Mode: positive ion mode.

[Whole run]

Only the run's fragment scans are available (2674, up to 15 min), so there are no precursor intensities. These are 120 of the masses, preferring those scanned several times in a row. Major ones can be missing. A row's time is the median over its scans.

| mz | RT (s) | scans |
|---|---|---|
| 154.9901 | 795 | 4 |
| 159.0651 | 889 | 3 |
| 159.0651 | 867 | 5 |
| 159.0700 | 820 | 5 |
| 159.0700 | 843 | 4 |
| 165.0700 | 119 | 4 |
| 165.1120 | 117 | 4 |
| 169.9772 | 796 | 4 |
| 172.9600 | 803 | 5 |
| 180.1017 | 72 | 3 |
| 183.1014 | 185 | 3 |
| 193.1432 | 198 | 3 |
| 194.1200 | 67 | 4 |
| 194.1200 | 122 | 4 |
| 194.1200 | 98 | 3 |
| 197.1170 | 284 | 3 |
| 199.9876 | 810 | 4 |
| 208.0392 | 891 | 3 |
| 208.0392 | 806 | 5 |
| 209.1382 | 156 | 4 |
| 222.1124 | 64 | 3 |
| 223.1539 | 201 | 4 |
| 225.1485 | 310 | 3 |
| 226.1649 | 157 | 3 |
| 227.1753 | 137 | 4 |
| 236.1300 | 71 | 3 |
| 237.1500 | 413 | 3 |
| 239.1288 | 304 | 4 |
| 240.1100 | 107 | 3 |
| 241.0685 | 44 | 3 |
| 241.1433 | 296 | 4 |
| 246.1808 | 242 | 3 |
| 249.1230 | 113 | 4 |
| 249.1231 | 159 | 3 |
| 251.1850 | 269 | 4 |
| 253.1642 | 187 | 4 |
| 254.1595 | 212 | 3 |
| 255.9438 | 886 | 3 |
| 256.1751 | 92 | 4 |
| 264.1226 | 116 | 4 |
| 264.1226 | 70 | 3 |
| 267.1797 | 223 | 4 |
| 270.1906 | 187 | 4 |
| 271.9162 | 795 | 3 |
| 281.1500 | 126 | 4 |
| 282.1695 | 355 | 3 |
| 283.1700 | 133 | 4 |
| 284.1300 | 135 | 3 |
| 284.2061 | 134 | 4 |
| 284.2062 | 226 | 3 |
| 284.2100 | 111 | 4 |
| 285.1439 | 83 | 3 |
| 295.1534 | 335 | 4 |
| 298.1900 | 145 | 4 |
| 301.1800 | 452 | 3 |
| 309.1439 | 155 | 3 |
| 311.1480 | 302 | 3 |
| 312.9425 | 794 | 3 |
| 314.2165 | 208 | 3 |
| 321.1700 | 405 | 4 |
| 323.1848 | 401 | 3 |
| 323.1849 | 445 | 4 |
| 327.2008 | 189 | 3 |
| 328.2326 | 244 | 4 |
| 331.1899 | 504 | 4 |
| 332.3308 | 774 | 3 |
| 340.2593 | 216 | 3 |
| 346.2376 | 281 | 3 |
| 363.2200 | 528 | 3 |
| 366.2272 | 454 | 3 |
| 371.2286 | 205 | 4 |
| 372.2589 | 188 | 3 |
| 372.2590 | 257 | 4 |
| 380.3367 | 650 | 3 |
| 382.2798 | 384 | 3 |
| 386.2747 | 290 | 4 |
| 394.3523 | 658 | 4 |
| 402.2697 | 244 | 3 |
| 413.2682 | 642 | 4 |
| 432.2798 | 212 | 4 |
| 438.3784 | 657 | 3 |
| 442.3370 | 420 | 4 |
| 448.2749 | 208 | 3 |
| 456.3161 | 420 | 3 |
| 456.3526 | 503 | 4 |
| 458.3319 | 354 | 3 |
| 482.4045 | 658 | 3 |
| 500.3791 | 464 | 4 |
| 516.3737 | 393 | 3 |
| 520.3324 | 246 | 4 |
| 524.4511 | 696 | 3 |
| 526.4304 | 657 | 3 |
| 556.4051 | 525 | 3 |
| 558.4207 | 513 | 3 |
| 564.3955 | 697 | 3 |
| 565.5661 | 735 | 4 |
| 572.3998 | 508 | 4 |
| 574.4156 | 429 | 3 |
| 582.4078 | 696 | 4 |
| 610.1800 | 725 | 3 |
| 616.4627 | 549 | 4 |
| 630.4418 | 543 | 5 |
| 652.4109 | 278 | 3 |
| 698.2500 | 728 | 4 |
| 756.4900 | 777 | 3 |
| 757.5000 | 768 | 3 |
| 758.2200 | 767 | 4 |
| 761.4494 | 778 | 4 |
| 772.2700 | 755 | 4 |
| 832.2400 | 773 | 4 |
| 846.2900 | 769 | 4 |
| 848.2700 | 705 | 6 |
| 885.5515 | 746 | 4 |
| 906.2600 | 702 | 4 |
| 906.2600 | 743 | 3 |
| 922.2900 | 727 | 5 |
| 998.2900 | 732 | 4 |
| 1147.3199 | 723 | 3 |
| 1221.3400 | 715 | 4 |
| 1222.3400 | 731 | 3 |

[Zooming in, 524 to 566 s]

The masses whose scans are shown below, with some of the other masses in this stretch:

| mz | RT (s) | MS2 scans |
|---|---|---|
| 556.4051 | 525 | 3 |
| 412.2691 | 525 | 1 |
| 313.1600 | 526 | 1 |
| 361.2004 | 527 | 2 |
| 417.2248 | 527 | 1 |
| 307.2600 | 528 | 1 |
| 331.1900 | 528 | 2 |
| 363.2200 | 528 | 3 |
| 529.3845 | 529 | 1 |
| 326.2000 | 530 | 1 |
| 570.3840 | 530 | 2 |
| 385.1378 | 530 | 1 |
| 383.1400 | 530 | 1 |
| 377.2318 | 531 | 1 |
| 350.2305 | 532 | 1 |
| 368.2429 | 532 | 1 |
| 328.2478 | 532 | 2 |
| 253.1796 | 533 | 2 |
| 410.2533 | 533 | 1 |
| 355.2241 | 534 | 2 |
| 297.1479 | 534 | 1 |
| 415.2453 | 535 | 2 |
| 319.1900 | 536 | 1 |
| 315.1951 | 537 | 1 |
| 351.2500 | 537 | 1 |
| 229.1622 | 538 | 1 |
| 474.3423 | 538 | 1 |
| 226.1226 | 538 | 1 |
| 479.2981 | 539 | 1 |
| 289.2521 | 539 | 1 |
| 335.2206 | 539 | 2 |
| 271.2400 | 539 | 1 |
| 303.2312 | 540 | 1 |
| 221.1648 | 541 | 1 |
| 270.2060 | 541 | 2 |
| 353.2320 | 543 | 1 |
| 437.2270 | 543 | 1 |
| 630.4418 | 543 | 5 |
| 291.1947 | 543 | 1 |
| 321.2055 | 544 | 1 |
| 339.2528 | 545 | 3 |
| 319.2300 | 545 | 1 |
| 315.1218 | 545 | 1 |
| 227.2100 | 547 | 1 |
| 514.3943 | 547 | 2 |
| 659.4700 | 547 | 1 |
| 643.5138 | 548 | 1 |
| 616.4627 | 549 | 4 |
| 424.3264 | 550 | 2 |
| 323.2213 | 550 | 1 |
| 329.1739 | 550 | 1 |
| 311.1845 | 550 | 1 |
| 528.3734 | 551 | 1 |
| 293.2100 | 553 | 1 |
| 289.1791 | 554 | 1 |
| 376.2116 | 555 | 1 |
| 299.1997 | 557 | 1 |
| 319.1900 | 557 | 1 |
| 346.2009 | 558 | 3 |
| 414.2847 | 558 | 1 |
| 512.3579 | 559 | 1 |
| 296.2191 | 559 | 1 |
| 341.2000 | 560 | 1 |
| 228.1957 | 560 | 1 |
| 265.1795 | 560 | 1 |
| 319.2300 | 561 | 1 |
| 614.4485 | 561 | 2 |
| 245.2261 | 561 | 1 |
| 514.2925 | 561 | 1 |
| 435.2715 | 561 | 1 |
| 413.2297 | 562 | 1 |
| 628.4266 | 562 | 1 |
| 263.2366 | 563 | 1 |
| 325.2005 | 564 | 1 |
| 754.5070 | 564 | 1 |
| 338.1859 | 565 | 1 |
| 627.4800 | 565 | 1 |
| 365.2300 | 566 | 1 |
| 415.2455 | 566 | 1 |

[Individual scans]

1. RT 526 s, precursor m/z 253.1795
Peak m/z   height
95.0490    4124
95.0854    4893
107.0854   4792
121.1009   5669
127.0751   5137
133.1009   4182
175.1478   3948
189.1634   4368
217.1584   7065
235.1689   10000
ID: [M+H]+ of C15H24O3; best candidate, uncertain: 7-methylidene-10-oxo-4-propan-2-ylundec-5-enoic acid, C=C(C=CC(CCC(=O)O)C(C)C)CCC(C)=O.
Possible structures for C15H24O3 [M+H]+ (probability):
- 59% 7-methylidene-10-oxo-4-propan-2-ylundec-5-enoic acid, C=C(C=CC(CCC(=O)O)C(C)C)CCC(C)=O
- 41% not listed
Annotated peaks:
- 95.0490 C6H7O+
- 95.0854 C7H11+
- 107.0854 C8H11+
- 127.0751 C7H11O2+
- 175.1478 C13H19+ loss of C2H6O3
- 189.1634 C14H21+ loss of CH2O2 + H2O
- 217.1584 C15H21O+ loss of 2 H2O
- 235.1689 C15H23O2+ loss of H2O

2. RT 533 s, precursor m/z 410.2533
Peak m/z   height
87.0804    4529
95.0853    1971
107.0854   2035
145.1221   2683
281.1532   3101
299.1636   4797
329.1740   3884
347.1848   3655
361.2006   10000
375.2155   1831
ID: The ion is C22H36NO6+.
Annotated peaks:
- 87.0804 C5H11O+
- 95.0853 C7H11+
- 107.0854 C8H11+
- 145.1221 C8H17O2+
- 281.1532 C19H21O2+
- 299.1636 C19H23O3+
- 329.1740 C20H25O4+
- 347.1848 C20H27O5+
- 361.2006 C21H29O5+
- 375.2155 C22H31O5+ loss of H2O + NH3

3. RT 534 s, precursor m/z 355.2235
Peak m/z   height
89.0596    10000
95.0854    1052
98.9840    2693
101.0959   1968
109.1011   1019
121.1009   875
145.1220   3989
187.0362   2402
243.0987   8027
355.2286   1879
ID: C16H36O6P+; most likely C16H35O6P as [M+H]+. No structure assigned. Likely class: Organic phosphoric acids and derivatives.
Possible structures for C16H35O6P [M+H]+ (probability):
- 10% 2-(2-butoxyethoxy)ethyl octyl hydrogen phosphate, CCCCCCCCOP(=O)(O)OCCOCCOCCCC
- 90% not listed
Annotated peaks:
- 89.0596 C4H9O2+
- 95.0854 C7H11+
- 98.9840 H4O4P+
- 101.0959 C6H13O+
- 109.1011 C8H13+
- 145.1220 C8H17O2+
- 187.0362 C4H12O6P+
- 243.0987 C8H20O6P+

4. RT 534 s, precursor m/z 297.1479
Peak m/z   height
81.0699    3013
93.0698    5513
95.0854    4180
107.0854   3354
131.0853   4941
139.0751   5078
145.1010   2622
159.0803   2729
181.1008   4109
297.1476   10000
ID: The ion is C19H21O3+. May be an in-source fragment.
Annotated peaks:
- 81.0699 C6H9+
- 93.0698 C7H9+
- 95.0854 C7H11+
- 107.0854 C8H11+
- 131.0853 C10H11+
- 139.0751 C8H11O2+
- 159.0803 C11H11O+
- 181.1008 C14H13+
- 297.1476 C19H21O3+ precursor

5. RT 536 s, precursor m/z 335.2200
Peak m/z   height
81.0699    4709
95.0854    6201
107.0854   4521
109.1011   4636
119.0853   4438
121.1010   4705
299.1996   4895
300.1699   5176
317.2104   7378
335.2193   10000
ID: The ion is C20H31O4+. This scan alone may not settle the call.
Possible structures for C20H30O4 [M+H]+ (probability):
- 4% Phomactin A, CC1=CCCC2(C)OC3CC(C)C(C)(CC1)C1=C3C(O)(OC1)C2O
- 3% C=CC1(C)CC(O)C2(CCC3C(C)(C(=O)O)CCCC3(C)C2=O)C1
- 93% not listed
Annotated peaks:
- 81.0699 C6H9+
- 95.0854 C7H11+
- 107.0854 C8H11+
- 109.1011 C8H13+
- 119.0853 C9H11+
- 299.1996 C20H27O2+ loss of 2 H2O
- 317.2104 C20H29O3+ loss of H2O
- 335.2193 C20H31O4+ precursor

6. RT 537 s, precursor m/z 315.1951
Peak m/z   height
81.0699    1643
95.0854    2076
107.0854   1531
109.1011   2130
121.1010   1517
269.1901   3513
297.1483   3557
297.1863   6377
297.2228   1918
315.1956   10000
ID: The ion is C20H27O3+.
Annotated peaks:
- 81.0699 C6H9+
- 95.0854 C7H11+
- 107.0854 C8H11+
- 109.1011 C8H13+
- 269.1901 C19H25O+ loss of CH2O2
- 315.1956 C20H27O3+ precursor

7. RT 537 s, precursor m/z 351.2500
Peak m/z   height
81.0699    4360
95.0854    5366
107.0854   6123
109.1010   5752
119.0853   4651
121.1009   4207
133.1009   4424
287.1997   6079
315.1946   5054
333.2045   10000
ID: By mass alone: 119.0853 C9H11+, 109.1010 C8H13+, 107.0854 C8H11+, 95.0854 C7H11+, 81.0699 C6H9+.

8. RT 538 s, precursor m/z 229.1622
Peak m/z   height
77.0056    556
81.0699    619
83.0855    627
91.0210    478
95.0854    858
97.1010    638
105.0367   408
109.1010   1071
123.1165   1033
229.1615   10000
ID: Tentative composition C13H25OS+.
Annotated peaks:
- 77.0056 C2H5OS+
- 81.0699 C6H9+
- 83.0855 C6H11+
- 91.0210 C3H7OS+
- 95.0854 C7H11+
- 97.1010 C7H13+
- 105.0367 C4H9OS+
- 109.1010 C8H13+
- 123.1165 C9H15+
- 229.1615 C13H25OS+ precursor

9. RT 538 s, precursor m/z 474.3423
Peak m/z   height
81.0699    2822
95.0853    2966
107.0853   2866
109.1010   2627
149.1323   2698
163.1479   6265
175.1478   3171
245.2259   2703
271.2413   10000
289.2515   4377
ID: Level 3: related to the [M+NH4]+ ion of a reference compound, C=C1C(OC2OCC(O)C(O)C2O)CC2C(C)(C)C(O)CCC2(C)C1CCC(C)=CCO, with +H2 (+2.0157 Da). That gives C25H44O7 ([M+NH4]+). The link is tentative.
Annotated peaks:
- 81.0699 C6H9+
- 95.0853 C7H11+
- 107.0853 C8H11+
- 109.1010 C8H13+
- 149.1323 C11H17+
- 163.1479 C12H19+
- 175.1478 C13H19+

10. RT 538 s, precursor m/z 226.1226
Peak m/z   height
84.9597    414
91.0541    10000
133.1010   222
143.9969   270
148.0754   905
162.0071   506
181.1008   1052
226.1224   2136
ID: The ion is C15H16NO+.
Annotated peaks:
- 91.0541 C7H7+
- 148.0754 C9H10NO+ loss of C6H6
- 181.1008 C14H13+ loss of CH3NO
- 226.1224 C15H16NO+ precursor

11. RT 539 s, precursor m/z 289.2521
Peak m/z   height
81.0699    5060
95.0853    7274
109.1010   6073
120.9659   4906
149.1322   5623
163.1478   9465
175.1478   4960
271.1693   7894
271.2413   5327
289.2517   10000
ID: The ion is C20H33O+.
Annotated peaks:
- 81.0699 C6H9+
- 95.0853 C7H11+
- 109.1010 C8H13+
- 149.1322 C11H17+
- 163.1478 C12H19+
- 175.1478 C13H19+
- 271.2413 C20H31+ loss of H2O
- 289.2517 C20H33O+ precursor

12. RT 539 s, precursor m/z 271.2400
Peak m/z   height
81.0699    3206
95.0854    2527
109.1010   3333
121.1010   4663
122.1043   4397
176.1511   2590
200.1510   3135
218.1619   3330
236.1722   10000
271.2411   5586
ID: Tentative composition C20H31+.

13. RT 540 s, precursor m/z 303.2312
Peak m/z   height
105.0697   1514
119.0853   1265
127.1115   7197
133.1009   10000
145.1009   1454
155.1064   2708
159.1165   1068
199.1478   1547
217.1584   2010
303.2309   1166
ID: The ion is C20H31O2+.
Annotated peaks:
- 105.0697 C8H9+
- 119.0853 C9H11+
- 127.1115 C8H15O+
- 155.1064 C9H15O2+
- 199.1478 C15H19+
- 217.1584 C15H21O+ loss of C5H10O
- 303.2309 C20H31O2+ precursor

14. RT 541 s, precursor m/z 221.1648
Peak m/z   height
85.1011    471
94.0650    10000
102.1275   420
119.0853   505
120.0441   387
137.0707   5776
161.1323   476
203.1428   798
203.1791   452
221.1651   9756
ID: C13H21N2O+; most likely C13H20N2O as [M+H]+. No structure assigned. Likely class: Benzene and substituted derivatives.
Annotated peaks:
- 85.1011 C6H13+
- 94.0650 C6H8N+
- 102.1275 C6H16N+
- 119.0853 C9H11+
- 137.0707 C7H9N2O+ loss of C6H12
- 161.1323 C12H17+ loss of CH4N2O
- 221.1651 C13H21N2O+ precursor

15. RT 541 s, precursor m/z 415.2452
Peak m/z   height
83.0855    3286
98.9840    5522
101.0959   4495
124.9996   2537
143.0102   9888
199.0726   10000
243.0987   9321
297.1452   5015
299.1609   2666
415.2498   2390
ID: Level 3: C18H39O8P | [M+H]+ | C(COCCOP(=O)(OCCOCCCC)OCCOCCCC)C(C)O or isomer.
Annotated peaks:
- 83.0855 C6H11+
- 98.9840 H4O4P+
- 101.0959 C6H13O+
- 124.9996 C2H6O4P+
- 143.0102 C2H8O5P+
- 199.0726 C6H16O5P+
- 243.0987 C8H20O6P+
- 297.1452 C12H26O6P+
- 299.1609 C12H28O6P+
- 415.2498 C18H40O8P+ precursor

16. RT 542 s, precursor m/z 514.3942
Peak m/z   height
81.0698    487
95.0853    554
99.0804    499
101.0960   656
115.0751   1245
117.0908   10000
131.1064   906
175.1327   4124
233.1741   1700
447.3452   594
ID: C25H56NO9+; most likely C25H52O9 as [M+NH4]+. No structure assigned. Likely class: Organooxygen compounds.
Annotated peaks:
- 81.0698 C6H9+
- 95.0853 C7H11+
- 99.0804 C6H11O+
- 101.0960 C6H13O+
- 115.0751 C6H11O2+
- 117.0908 C6H13O2+
- 131.1064 C7H15O2+
- 175.1327 C9H19O3+
- 233.1741 C12H25O4+

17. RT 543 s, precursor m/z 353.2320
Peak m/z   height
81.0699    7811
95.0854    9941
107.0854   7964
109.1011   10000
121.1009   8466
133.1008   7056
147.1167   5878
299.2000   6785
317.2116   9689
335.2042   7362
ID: The ion is C20H33O5+. This scan alone may not settle the call.
Annotated peaks:
- 81.0699 C6H9+
- 95.0854 C7H11+
- 107.0854 C8H11+
- 109.1011 C8H13+
- 147.1167 C11H15+
- 299.2000 C20H27O2+ loss of 3 H2O
- 317.2116 C20H29O3+ loss of 2 H2O

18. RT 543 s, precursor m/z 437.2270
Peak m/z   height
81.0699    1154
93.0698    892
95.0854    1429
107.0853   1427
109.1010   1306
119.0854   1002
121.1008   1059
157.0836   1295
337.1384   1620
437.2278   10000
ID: [M+Na]+ of C18H39O8P; best candidate, uncertain: bis(2-butoxyethyl) 2-(3-hydroxybutoxy)ethyl phosphate, CCCCOCCOP(=O)(OCCOCCCC)OCCOCCC(C)O. Likely class: Organic phosphoric acids and derivatives. Another ion of the same compound would help confirm this.
Annotated peaks:
- 81.0699 C6H9+
- 93.0698 C7H9+
- 95.0854 C7H11+
- 107.0853 C8H11+
- 109.1010 C8H13+
- 119.0854 C9H11+
- 157.0836 C6H14NaO3+
- 337.1384 C12H27NaO7P+
- 437.2278 C18H39NaO8P+ precursor

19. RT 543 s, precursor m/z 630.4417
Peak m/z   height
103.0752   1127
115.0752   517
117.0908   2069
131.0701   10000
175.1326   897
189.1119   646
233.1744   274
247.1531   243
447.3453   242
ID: C30H64NO12+; most likely C30H60O12 as [M+NH4]+. No structure assigned.
Possible structures for C30H60O12 [M+NH4]+ (probability):
- 9% CC(O)COC(C)COC(C)COC(C)COC(C)COC(C)COC(C)COC(C)COC(C)COC(C)C(=O)O (in silico)
- 6% CC(O)COC(C)COC(C)COC(C)COC(C)COC(C)COC(C)COC(C)COC(C)COCCC(=O)O
- 85% not listed
Annotated peaks:
- 103.0752 C5H11O2+
- 115.0752 C6H11O2+
- 117.0908 C6H13O2+
- 131.0701 C6H11O3+
- 175.1326 C9H19O3+
- 189.1119 C9H17O4+

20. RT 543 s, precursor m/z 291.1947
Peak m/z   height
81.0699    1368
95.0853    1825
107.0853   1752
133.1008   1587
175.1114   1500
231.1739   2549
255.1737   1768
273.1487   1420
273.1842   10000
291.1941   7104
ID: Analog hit: parthenolide | C=C1C(=O)OC2C1CCC(C)=CCCC1(C)OC21 | [M+H]+ | delta +42.0470 | +C3H6. That gives C18H26O3 ([M+H]+). The formula is firmer than the structure.
Annotated peaks:
- 81.0699 C6H9+
- 95.0853 C7H11+
- 107.0853 C8H11+
- 175.1114 C12H15O+
- 231.1739 C16H23O+ loss of C2H4O2
- 255.1737 C18H23O+ loss of 2 H2O
- 273.1842 C18H25O2+ loss of H2O
- 291.1941 C18H27O3+ precursor

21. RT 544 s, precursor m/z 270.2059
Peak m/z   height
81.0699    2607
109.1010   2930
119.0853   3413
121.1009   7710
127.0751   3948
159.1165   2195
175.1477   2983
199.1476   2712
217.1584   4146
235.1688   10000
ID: C15H28NO3+; most likely C15H24O3 as [M+NH4]+. No structure assigned.
Annotated peaks:
- 81.0699 C6H9+
- 109.1010 C8H13+
- 119.0853 C9H11+
- 127.0751 C7H11O2+
- 175.1477 C13H19+
- 199.1476 C15H19+
- 217.1584 C15H21O+ loss of 2 H2O + NH3
- 235.1688 C15H23O2+ loss of H2O + NH3

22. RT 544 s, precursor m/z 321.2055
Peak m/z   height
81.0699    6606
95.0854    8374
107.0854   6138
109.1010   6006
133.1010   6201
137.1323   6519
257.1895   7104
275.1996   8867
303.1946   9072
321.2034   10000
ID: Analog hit: a known compound | C=C1CCC2C(C)(C(=O)O)CCCC2(C)C1CCC(=CCO)CO | [M+H-H2O]+ | delta +1.9793 | +O -CH2. That gives C19H29O4+. The scaffold is a hypothesis.
Annotated peaks:
- 81.0699 C6H9+
- 95.0854 C7H11+
- 107.0854 C8H11+
- 109.1010 C8H13+
- 257.1895 C18H25O+ loss of CH2O2 + H2O
- 275.1996 C18H27O2+ loss of CH2O2
- 303.1946 C19H27O3+ loss of H2O
- 321.2034 C19H29O4+ precursor

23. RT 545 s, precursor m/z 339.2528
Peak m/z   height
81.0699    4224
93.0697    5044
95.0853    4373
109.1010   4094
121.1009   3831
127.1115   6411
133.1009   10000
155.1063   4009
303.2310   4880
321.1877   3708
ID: The ion is C20H35O4+.
Annotated peaks:
- 81.0699 C6H9+
- 93.0697 C7H9+
- 95.0853 C7H11+
- 109.1010 C8H13+
- 127.1115 C8H15O+
- 155.1063 C9H15O2+
- 303.2310 C20H31O2+ loss of 2 H2O

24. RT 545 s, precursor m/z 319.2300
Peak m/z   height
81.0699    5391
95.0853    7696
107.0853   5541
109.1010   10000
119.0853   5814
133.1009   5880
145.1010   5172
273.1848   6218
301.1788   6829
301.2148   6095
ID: By mass alone: 119.0853 C9H11+, 109.1010 C8H13+, 107.0853 C8H11+, 95.0853 C7H11+, 81.0699 C6H9+.

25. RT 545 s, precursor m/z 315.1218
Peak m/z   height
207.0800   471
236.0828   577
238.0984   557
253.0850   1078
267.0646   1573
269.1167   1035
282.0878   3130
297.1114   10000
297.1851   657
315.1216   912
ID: C18H19O5+; most likely C18H18O5 as [M+H]+. No structure assigned.
Annotated peaks:
- 207.0800 C15H11O+
- 253.0850 C16H13O3+ loss of C2H6O2
- 267.0646 C16H11O4+
- 269.1167 C17H17O3+ loss of CH2O2
- 282.0878 C17H14O4+•
- 297.1114 C18H17O4+ loss of H2O
- 315.1216 C18H19O5+ precursor

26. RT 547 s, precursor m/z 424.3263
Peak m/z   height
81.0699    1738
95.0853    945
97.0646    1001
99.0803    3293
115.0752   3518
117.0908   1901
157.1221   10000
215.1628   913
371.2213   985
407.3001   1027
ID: [M+NH4]+ of C21H42O7; a weak lead is C=CCOCC(C)OCC(C)OCC(C)OCC(C)OCC(C)OCC(C)O or something close to it. Likely class: Organooxygen compounds.
Possible structures for C21H42O7 [M+NH4]+ (probability):
- 41% C=CCOCC(C)OCC(C)OCC(C)OCC(C)OCC(C)OCC(C)O
- 59% not listed
Annotated peaks:
- 81.0699 C6H9+
- 95.0853 C7H11+
- 97.0646 C6H9O+
- 99.0803 C6H11O+
- 115.0752 C6H11O2+
- 117.0908 C6H13O2+
- 157.1221 C9H17O2+
- 407.3001 C21H43O7+ loss of NH3

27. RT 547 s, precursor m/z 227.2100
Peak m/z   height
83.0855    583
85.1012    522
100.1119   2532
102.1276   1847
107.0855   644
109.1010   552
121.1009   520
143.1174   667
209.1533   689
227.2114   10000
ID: By mass alone: 143.1174 C7H15N2O+, 109.1010 C8H13+, 102.1276 C6H16N+, 100.1119 C6H14N+, 85.1012 C6H13+, 83.0855 C6H11+.

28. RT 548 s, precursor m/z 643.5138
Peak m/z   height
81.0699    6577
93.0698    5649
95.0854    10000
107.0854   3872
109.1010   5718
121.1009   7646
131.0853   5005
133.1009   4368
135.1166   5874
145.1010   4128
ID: By mass alone: 135.1166 C10H15+, 131.0853 C10H11+, 109.1010 C8H13+, 107.0854 C8H11+, 95.0854 C7H11+, 93.0698 C7H9+, 81.0699 C6H9+.

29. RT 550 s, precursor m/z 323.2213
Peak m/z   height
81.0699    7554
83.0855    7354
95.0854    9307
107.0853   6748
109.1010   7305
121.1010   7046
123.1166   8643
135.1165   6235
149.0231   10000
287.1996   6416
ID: The ion is C19H31O4+.
Annotated peaks:
- 81.0699 C6H9+
- 83.0855 C6H11+
- 95.0854 C7H11+
- 107.0853 C8H11+
- 109.1010 C8H13+
- 123.1166 C9H15+
- 135.1165 C10H15+
- 149.0231 C8H5O3+
- 287.1996 C19H27O2+ loss of 2 H2O

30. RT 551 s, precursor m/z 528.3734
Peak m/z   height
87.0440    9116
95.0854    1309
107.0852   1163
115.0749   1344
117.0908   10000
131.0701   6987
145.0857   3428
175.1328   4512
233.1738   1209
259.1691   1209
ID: C25H54NO10+; most likely C25H50O10 as [M+NH4]+. No structure assigned.
Annotated peaks:
- 87.0440 C4H7O2+
- 95.0854 C7H11+
- 107.0852 C8H11+
- 115.0749 C6H11O2+
- 117.0908 C6H13O2+
- 131.0701 C6H11O3+
- 175.1328 C9H19O3+
- 233.1738 C12H25O4+
- 259.1691 C17H23O2+

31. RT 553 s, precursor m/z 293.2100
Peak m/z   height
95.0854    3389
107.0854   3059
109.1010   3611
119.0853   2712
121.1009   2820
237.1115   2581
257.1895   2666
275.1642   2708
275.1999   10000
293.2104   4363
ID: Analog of 6-Oxocativic acid (CC1=CC(=O)C2C(C)(C)CCCC2(C)C1CCC(C)CC(=O)O); mass difference -28.0313, -C2H4. Ion C18H29O3+, neutral C18H28O3. The link is tentative.
Annotated peaks:
- 95.0854 C7H11+
- 107.0854 C8H11+
- 109.1010 C8H13+
- 119.0853 C9H11+
- 257.1895 C18H25O+ loss of 2 H2O
- 275.1999 C18H27O2+ loss of H2O
- 293.2104 C18H29O3+ precursor

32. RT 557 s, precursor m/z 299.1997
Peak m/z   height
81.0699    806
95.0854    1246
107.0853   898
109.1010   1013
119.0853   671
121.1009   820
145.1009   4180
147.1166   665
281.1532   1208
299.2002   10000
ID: The ion is C20H27O2+.
Annotated peaks:
- 81.0699 C6H9+
- 95.0854 C7H11+
- 107.0853 C8H11+
- 109.1010 C8H13+
- 119.0853 C9H11+
- 147.1166 C11H15+
- 299.2002 C20H27O2+ precursor

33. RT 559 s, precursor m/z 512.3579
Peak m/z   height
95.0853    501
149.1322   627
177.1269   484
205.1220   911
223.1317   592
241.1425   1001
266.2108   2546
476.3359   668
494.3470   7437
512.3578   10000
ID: C28H50NO7+; most likely C28H49NO7 as [M+H]+. No structure assigned.
Annotated peaks:
- 95.0853 C7H11+
- 149.1322 C11H17+
- 177.1269 C12H17O+
- 205.1220 C13H17O2+
- 223.1317 C13H19O3+
- 241.1425 C13H21O4+
- 266.2108 C16H28NO2+
- 476.3359 C28H46NO5+ loss of 2 H2O
- 494.3470 C28H48NO6+ loss of H2O
- 512.3578 C28H50NO7+ precursor

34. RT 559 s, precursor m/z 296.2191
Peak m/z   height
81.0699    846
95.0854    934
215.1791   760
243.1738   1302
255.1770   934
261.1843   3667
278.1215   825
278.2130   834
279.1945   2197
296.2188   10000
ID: By mass alone: 95.0854 C7H11+, 81.0699 C6H9+.

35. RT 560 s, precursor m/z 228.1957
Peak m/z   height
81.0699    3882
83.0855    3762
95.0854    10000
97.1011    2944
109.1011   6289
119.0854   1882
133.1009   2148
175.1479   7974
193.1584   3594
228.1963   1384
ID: The ion is C13H26NO2+. Likely class: Fatty Acyls.
Annotated peaks:
- 81.0699 C6H9+
- 83.0855 C6H11+
- 95.0854 C7H11+
- 97.1011 C7H13+
- 109.1011 C8H13+
- 119.0854 C9H11+
- 175.1479 C13H19+ loss of 2 H2O + NH3
- 193.1584 C13H21O+ loss of H2O + NH3
- 228.1963 C13H26NO2+ precursor

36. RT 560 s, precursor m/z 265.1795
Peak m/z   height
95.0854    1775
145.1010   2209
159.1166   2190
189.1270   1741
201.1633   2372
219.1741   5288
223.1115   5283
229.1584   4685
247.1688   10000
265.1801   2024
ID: C16H25O3+; most likely C16H24O3 as [M+H]+. No structure assigned.
Annotated peaks:
- 95.0854 C7H11+
- 189.1270 C13H17O+ loss of C3H8O2
- 201.1633 C15H21+ loss of CH2O2 + H2O
- 219.1741 C15H23O+ loss of CH2O2
- 229.1584 C16H21O+ loss of 2 H2O
- 247.1688 C16H23O2+ loss of H2O
- 265.1801 C16H25O3+ precursor

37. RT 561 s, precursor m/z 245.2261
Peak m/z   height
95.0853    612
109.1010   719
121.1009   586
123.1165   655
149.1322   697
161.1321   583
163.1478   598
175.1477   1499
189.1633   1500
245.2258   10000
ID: The ion is C18H29+.
Annotated peaks:
- 95.0853 C7H11+
- 109.1010 C8H13+
- 123.1165 C9H15+
- 149.1322 C11H17+ loss of C7H12
- 161.1321 C12H17+ loss of C6H12
- 163.1478 C12H19+ loss of C6H10
- 175.1477 C13H19+ loss of C5H10
- 189.1633 C14H21+ loss of C4H8
- 245.2258 C18H29+ precursor

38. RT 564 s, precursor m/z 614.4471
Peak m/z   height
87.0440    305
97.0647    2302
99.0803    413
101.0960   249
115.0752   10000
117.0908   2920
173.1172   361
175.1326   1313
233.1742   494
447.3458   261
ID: C30H64NO11+; most likely C30H60O11 as [M+NH4]+. No structure assigned. Likely class: Organooxygen compounds.
Possible structures for C30H60O11 [M+NH4]+ (probability):
- 14% CC(O)COC(C)COC(C)COC(C)COC(C)COC(C)COC(C)COC(C)COC(C)COCC1CO1 (in silico)
- 3% CC(CO)OCC(C)OCC(C)OCC(C)OCC(C)OCC(C)OCC(C)OCC(C)OCC(C)OCC1CO1 (in silico)
- 83% not listed
Annotated peaks:
- 97.0647 C6H9O+
- 99.0803 C6H11O+
- 115.0752 C6H11O2+
- 117.0908 C6H13O2+
- 175.1326 C9H19O3+
- 233.1742 C12H25O4+

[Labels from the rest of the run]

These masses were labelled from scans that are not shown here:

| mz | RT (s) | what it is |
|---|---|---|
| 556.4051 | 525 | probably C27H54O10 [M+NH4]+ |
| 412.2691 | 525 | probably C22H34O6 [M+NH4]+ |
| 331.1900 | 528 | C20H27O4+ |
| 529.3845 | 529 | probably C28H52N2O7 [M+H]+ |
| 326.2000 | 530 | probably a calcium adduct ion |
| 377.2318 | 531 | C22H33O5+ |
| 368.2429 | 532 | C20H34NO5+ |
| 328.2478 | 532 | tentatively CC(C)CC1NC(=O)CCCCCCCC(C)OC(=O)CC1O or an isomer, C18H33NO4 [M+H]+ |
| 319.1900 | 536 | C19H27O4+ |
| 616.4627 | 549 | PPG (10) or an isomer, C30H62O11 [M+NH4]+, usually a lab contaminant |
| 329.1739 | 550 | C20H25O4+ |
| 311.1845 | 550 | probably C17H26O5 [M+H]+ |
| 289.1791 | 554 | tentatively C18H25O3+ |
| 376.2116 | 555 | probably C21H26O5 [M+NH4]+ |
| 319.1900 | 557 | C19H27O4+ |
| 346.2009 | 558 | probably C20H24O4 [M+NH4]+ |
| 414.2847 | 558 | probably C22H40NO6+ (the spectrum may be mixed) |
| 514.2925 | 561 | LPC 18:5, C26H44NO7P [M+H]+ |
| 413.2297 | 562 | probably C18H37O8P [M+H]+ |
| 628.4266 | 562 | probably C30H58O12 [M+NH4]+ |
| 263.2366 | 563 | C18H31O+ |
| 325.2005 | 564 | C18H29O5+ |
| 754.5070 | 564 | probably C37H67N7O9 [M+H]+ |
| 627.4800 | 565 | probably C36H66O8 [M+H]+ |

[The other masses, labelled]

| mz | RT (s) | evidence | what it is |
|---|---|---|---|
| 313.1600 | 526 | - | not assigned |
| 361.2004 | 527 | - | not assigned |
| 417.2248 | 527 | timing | probably [M+Na]+ of the molecule that gives 412.2691 (C22H34O6) |
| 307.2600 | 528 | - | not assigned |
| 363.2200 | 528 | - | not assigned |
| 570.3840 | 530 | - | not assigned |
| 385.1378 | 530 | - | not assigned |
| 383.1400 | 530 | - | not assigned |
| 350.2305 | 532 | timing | probably [M+Na]+ of the molecule that gives 328.2478 (tentatively CC(C)CC1NC(=O)CCCCCCCC(C)OC(=O)CC1O or an isomer) |
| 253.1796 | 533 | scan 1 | tentatively 7-methylidene-10-oxo-4-propan-2-ylundec-5-enoic acid, C15H24O3 [M+H]+ |
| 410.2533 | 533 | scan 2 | C22H36NO6+ |
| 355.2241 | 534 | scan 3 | probably C16H35O6P [M+H]+ |
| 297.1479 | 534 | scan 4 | probably C19H21O3+ |
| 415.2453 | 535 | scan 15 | tentatively CCCCOCCOP(=O)(OCCOCCCC)OCCOCCC(C)O or an isomer, C18H39O8P [M+H]+, usually a lab contaminant |
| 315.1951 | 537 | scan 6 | C20H27O3+ |
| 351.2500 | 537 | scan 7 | not assigned |
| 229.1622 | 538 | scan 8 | tentatively C13H25OS+ |
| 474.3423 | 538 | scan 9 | probably C25H44O7 [M+NH4]+ |
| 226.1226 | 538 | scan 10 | C15H16NO+ |
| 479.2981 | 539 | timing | probably [M+Na]+ of the molecule that gives 474.3423 (C25H44O7) |
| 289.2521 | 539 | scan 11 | C20H33O+ |
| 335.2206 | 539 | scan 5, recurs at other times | probably C20H31O4+ (perhaps background, or a peak's tail) |
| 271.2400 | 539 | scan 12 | tentatively C20H31+ |
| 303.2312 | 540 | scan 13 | C20H31O2+ |
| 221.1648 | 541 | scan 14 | probably C13H20N2O [M+H]+ |
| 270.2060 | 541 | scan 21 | probably C15H24O3 [M+NH4]+ |
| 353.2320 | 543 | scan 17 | probably C20H33O5+ |
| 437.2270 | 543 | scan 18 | tentatively bis(2-butoxyethyl) 2-(3-hydroxybutoxy)ethyl phosphate, C18H39O8P [M+Na]+, usually a lab contaminant |
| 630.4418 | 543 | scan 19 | probably C30H60O12 [M+NH4]+ |
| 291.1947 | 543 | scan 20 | probably C18H26O3 [M+H]+ |
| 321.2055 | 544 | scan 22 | C19H29O4+ |
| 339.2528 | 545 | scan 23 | C20H35O4+ |
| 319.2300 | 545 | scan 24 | not assigned |
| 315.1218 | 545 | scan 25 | probably C18H18O5 [M+H]+ |
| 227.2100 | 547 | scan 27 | not assigned |
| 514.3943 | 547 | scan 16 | probably C25H52O9 [M+NH4]+ |
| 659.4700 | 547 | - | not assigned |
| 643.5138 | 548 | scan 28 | not assigned |
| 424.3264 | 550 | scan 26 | tentatively C=CCOCC(C)OCC(C)OCC(C)OCC(C)OCC(C)OCC(C)O or an isomer, C21H42O7 [M+NH4]+, usually a lab contaminant |
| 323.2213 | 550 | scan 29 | C19H31O4+ |
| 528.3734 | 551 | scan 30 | probably C25H50O10 [M+NH4]+ |
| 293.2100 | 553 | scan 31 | C18H29O3+ |
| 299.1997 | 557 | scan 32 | C20H27O2+ |
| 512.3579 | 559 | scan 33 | probably C28H49NO7 [M+H]+ |
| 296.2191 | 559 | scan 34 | not assigned |
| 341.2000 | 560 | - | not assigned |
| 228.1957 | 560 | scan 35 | C13H26NO2+ |
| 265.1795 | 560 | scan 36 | probably C16H24O3 [M+H]+ |
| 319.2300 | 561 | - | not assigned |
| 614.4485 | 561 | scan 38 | probably C30H60O11 [M+NH4]+ |
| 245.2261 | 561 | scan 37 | C18H29+ |
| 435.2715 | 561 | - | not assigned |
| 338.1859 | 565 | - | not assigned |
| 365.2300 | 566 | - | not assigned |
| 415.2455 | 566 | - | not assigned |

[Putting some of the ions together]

- At 525 s, 2 masses probably come from one molecule, C22H34O6: 412.2691 [M+NH4]+ and 417.2248 [M+Na]+.
- At 532 s, 2 masses probably come from one molecule, tentatively CC(C)CC1NC(=O)CCCCCCCC(C)OC(=O)CC1O or an isomer (C18H33NO4): 328.2478 [M+H]+ and 350.2305 [M+Na]+.
- At 538 s, 2 masses probably come from one molecule, C25H44O7: 474.3423 [M+NH4]+ and 479.2981 [M+Na]+.